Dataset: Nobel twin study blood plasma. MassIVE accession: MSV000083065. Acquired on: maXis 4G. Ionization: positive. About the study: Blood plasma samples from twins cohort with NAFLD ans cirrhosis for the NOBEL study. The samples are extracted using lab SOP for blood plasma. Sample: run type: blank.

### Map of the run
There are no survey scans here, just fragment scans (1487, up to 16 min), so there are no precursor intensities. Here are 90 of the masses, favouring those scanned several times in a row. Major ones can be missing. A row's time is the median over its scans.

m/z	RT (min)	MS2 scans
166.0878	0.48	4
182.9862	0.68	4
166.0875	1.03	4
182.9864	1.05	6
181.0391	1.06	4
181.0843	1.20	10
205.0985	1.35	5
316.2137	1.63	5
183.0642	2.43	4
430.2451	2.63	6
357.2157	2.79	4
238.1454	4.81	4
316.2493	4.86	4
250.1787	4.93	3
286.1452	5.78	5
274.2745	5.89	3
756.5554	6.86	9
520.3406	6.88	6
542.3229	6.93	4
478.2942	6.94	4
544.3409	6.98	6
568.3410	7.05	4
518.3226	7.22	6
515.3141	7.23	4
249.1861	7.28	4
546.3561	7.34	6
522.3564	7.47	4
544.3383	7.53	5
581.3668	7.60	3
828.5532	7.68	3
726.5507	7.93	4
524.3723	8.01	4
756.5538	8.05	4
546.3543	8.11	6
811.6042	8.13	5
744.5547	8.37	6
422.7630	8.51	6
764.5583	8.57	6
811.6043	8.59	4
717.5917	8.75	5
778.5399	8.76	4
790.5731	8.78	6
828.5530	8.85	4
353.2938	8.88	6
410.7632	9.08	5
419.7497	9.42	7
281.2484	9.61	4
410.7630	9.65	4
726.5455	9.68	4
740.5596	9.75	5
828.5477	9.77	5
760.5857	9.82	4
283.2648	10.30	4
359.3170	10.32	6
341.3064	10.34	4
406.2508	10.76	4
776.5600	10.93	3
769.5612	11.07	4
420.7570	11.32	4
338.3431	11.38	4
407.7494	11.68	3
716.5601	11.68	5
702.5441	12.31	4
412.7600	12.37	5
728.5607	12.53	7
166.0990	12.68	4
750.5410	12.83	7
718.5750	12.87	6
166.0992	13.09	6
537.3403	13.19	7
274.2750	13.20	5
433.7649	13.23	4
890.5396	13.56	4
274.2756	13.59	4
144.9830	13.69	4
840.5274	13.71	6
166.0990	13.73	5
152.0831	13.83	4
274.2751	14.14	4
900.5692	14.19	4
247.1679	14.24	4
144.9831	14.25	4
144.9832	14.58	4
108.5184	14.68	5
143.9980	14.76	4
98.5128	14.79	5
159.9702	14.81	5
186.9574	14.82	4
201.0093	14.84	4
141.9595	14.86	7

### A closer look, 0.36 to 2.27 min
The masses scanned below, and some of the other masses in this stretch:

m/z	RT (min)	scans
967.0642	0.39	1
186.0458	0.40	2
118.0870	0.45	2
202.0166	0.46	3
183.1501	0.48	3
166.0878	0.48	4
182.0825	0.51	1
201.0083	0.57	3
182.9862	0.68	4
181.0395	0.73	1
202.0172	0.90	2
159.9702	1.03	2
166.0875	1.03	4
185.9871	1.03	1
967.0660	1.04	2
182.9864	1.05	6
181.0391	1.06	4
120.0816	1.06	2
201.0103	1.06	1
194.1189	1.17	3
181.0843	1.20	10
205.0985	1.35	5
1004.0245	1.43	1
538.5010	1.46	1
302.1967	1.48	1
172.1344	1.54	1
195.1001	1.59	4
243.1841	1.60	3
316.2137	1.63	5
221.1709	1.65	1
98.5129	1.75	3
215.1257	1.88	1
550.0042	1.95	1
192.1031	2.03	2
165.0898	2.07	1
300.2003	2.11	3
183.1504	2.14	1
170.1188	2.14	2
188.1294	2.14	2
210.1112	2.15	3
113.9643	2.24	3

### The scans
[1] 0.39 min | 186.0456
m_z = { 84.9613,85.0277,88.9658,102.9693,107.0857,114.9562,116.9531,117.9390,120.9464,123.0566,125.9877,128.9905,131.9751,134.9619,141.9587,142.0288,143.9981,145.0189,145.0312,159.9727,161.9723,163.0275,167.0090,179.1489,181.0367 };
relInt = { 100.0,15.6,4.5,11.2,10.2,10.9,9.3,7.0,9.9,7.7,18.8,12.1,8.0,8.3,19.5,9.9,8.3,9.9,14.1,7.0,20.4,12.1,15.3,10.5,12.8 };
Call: Low-mass fragments fit 107.0857 C8H11+. No confident formula. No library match.

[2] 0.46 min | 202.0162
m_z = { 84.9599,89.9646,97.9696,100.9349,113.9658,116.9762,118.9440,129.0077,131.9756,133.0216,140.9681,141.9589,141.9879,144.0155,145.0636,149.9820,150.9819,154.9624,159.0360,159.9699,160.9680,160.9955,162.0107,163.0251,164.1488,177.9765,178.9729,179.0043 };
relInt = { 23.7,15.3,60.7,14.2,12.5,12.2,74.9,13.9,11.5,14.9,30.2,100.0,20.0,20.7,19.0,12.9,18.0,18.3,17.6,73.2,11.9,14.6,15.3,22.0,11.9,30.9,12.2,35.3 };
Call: Reads as inorganic or metal-containing ion. Confidence 0.65.

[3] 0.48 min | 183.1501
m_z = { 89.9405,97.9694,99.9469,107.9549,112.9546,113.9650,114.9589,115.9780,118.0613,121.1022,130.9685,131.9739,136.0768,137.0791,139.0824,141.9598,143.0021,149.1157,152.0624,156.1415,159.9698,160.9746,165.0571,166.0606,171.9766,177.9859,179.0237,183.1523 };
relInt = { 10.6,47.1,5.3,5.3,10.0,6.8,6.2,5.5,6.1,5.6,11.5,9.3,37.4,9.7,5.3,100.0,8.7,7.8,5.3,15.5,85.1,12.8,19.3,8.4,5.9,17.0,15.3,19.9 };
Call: The ion is C10H19N2O+. A better scan would help confirm this. Much of the strong signal is not assigned to this ion.

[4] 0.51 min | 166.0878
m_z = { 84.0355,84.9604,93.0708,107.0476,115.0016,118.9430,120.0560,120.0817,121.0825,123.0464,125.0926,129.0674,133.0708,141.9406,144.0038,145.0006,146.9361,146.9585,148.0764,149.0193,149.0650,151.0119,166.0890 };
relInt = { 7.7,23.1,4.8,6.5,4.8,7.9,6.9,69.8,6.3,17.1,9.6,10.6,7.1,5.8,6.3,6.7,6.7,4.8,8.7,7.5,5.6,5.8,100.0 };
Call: Precursor loses H2O to 148.0764, CH2O2 to 120.0817. No confident formula. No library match.

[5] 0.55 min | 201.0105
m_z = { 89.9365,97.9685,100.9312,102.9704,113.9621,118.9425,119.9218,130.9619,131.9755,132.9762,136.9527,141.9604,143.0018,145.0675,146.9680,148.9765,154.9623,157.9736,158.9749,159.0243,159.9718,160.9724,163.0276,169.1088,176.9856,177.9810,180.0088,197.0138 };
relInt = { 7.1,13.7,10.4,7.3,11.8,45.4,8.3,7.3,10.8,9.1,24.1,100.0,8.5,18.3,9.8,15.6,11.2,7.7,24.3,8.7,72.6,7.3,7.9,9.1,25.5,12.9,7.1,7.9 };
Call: Reads as inorganic or metal-containing ion. Confidence 0.65.

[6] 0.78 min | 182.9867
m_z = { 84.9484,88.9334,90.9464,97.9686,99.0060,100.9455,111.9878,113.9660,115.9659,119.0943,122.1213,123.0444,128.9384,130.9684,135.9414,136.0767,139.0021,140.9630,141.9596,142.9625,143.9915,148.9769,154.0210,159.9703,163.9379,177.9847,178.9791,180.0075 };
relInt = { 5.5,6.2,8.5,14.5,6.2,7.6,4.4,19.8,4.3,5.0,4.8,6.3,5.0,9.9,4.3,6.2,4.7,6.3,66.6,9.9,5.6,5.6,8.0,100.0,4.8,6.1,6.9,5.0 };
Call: Reads as inorganic or metal-containing ion. Confidence 0.65.

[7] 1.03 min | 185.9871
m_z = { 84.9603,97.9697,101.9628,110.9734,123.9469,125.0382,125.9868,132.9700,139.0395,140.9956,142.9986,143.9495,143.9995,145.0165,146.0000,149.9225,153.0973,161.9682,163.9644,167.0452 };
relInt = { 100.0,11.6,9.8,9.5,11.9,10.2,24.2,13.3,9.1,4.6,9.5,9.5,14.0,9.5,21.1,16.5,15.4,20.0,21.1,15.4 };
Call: Reads as inorganic or metal-containing ion. Confidence 0.65.

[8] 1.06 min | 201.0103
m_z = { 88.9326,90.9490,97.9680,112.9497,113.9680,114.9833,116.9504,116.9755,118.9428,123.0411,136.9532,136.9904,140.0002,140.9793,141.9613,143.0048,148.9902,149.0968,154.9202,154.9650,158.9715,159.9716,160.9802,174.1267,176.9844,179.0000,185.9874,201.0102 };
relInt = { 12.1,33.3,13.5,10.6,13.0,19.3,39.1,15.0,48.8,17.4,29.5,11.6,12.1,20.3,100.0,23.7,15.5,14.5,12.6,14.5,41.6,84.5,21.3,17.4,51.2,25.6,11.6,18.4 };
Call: Reads as inorganic or metal-containing ion. Confidence 0.65.

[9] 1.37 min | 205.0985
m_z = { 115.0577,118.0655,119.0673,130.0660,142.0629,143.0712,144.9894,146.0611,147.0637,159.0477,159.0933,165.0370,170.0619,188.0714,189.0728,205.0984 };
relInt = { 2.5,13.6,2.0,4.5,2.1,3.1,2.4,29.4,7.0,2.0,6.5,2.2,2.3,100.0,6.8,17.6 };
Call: Likely Tryptophan, NC(Cc1c[nH]c2ccccc12)C(=O)O (C11H12N2O2, [M+H]+). A better scan would help confirm this. Confidence 0.79.
Structure candidates for C11H12N2O2 [M+H]+, most likely first: Tryptophan, NC(Cc1c[nH]c2ccccc12)C(=O)O 0.79; not listed 0.21
Peaks: m/z 118.0655 C8H8N+ from *c1c[nH]c2ccccc12; m/z 130.0660 C9H8N+ indolylmethyl (quinolinium); m/z 188.0714 C11H10NO2+ loss of NH3; m/z 205.0984 C11H13N2O2+ (precursor)

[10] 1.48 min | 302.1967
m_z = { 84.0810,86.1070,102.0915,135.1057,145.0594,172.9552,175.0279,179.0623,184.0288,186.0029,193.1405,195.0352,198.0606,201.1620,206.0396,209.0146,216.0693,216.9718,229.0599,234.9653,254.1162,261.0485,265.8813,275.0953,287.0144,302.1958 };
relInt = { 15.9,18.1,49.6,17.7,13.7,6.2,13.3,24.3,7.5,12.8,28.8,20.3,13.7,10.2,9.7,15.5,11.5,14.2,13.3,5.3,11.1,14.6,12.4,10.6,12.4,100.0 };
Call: The ion is C15H28NO5+. A better scan would help confirm this. Much of the strong signal is not assigned to this ion.

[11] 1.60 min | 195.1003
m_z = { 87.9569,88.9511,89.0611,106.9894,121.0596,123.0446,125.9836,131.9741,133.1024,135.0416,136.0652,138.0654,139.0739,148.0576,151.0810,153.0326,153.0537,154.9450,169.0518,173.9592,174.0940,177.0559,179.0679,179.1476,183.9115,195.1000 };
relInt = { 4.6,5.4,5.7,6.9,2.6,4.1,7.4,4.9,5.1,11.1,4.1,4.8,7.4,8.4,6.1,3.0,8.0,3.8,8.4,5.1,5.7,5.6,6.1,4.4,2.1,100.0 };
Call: Ion formula probably C9H16NaO3+. A better scan would help confirm this.

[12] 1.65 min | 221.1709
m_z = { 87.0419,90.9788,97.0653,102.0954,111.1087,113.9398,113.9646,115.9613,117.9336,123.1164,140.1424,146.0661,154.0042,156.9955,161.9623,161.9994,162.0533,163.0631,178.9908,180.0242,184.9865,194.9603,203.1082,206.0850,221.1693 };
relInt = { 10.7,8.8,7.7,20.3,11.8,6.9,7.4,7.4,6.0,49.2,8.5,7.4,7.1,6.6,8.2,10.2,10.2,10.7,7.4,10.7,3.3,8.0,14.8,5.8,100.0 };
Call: No confident formula. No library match.

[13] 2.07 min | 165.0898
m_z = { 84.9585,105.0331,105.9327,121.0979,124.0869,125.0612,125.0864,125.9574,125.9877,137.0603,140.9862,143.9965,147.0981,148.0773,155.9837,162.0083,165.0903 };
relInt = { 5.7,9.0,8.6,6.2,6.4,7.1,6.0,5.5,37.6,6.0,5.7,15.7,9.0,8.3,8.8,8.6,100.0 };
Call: Low-mass fragments fit 137.0603 C8H9O2+, 124.0869 C6H10N3+. No confident formula. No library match.

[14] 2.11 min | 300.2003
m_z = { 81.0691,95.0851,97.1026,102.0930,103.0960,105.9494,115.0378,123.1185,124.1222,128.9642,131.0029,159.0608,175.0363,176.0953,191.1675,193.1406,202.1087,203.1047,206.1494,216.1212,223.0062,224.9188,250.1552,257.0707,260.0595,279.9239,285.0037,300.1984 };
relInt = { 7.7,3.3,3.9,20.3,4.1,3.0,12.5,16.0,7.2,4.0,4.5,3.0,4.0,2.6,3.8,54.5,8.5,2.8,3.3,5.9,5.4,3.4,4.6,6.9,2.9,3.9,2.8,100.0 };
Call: Low-mass fragments fit 95.0851 C7H11+, 81.0691 C6H9+. No confident formula. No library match.

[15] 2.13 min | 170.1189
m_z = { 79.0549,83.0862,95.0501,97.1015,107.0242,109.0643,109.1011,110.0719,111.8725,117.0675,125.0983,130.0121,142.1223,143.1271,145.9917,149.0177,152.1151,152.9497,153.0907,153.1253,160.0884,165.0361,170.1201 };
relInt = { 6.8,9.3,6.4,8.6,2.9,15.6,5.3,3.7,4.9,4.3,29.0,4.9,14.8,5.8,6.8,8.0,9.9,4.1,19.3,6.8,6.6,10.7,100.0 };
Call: Precursor loses CH3NO to 125.0983, C3H9NO2 to 79.0549. Low-mass fragments fit 109.1011 C8H13+, 97.1015 C7H13+, 83.0862 C6H11+, 79.0549 C6H7+. No confident formula. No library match.

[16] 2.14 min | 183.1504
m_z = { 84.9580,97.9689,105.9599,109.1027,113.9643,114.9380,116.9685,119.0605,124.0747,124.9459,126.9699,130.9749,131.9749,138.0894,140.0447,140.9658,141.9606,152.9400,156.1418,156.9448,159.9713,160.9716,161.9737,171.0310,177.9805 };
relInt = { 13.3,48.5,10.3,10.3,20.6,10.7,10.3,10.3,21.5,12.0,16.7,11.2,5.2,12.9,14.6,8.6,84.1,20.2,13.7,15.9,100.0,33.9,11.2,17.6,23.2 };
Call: Ion formula probably C10H19N2O+. The call may need more than this one scan. Much of the strong signal is not assigned to this ion.

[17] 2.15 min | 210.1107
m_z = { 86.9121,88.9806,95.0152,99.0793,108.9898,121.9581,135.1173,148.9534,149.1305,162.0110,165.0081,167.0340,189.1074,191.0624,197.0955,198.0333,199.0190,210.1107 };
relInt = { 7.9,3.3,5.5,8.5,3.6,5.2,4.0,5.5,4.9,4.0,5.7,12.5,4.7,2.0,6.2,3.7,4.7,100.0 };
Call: Ion formula probably C9H17NNaO3+. A better scan would help confirm this.

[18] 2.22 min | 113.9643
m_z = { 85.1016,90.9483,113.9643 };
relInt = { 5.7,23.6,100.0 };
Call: Probably not a sample metabolite as such: iron adduct ion, FeC2H4NO+. A better scan would help confirm this. Confidence 0.95.

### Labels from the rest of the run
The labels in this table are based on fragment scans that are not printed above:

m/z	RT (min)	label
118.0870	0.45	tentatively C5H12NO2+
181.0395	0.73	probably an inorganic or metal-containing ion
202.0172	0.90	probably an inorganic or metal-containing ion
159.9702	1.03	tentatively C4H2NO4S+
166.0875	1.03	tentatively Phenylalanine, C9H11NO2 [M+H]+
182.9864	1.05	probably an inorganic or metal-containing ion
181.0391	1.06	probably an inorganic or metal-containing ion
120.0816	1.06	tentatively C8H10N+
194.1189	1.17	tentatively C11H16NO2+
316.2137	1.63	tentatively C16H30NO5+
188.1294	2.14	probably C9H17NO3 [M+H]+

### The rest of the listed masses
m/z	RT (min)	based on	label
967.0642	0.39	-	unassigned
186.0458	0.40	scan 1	unassigned
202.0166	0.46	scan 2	probably an inorganic or metal-containing ion
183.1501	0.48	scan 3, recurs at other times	probably C10H19N2O+ (the spectrum may be mixed) (perhaps background, or a peak's tail)
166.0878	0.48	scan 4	unassigned
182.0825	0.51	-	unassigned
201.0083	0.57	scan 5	probably an inorganic or metal-containing ion
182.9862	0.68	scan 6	probably an inorganic or metal-containing ion
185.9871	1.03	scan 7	probably an inorganic or metal-containing ion
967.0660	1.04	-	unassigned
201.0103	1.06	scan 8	probably an inorganic or metal-containing ion
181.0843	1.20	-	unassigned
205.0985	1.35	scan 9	likely Tryptophan, C11H12N2O2 [M+H]+
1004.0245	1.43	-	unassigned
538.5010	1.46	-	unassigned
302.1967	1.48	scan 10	probably C15H28NO5+ (the spectrum may be mixed)
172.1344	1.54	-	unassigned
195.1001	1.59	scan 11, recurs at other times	tentatively C9H16NaO3+ (perhaps background, or a peak's tail)
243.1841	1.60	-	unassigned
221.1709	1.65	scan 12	unassigned
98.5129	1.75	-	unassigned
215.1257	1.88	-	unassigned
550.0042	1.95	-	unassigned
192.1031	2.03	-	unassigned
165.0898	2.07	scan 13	unassigned
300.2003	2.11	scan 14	unassigned
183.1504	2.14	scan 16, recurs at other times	tentatively C10H19N2O+ (the spectrum may be mixed) (perhaps background, or a peak's tail)
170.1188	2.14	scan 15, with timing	probably [M+H-H2O]+ of the molecule that gives 188.1294 (C9H17NO3)
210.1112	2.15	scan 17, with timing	probably [M+Na]+ of the molecule that gives 188.1294 (C9H17NO3)
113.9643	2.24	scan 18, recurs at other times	probably an iron adduct ion (perhaps background, or a peak's tail)

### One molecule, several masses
- At 2.14 min, 3 masses probably come from one molecule, C9H17NO3: 188.1294 [M+H]+, 210.1112 [M+Na]+ and 170.1188 [M+H-H2O]+.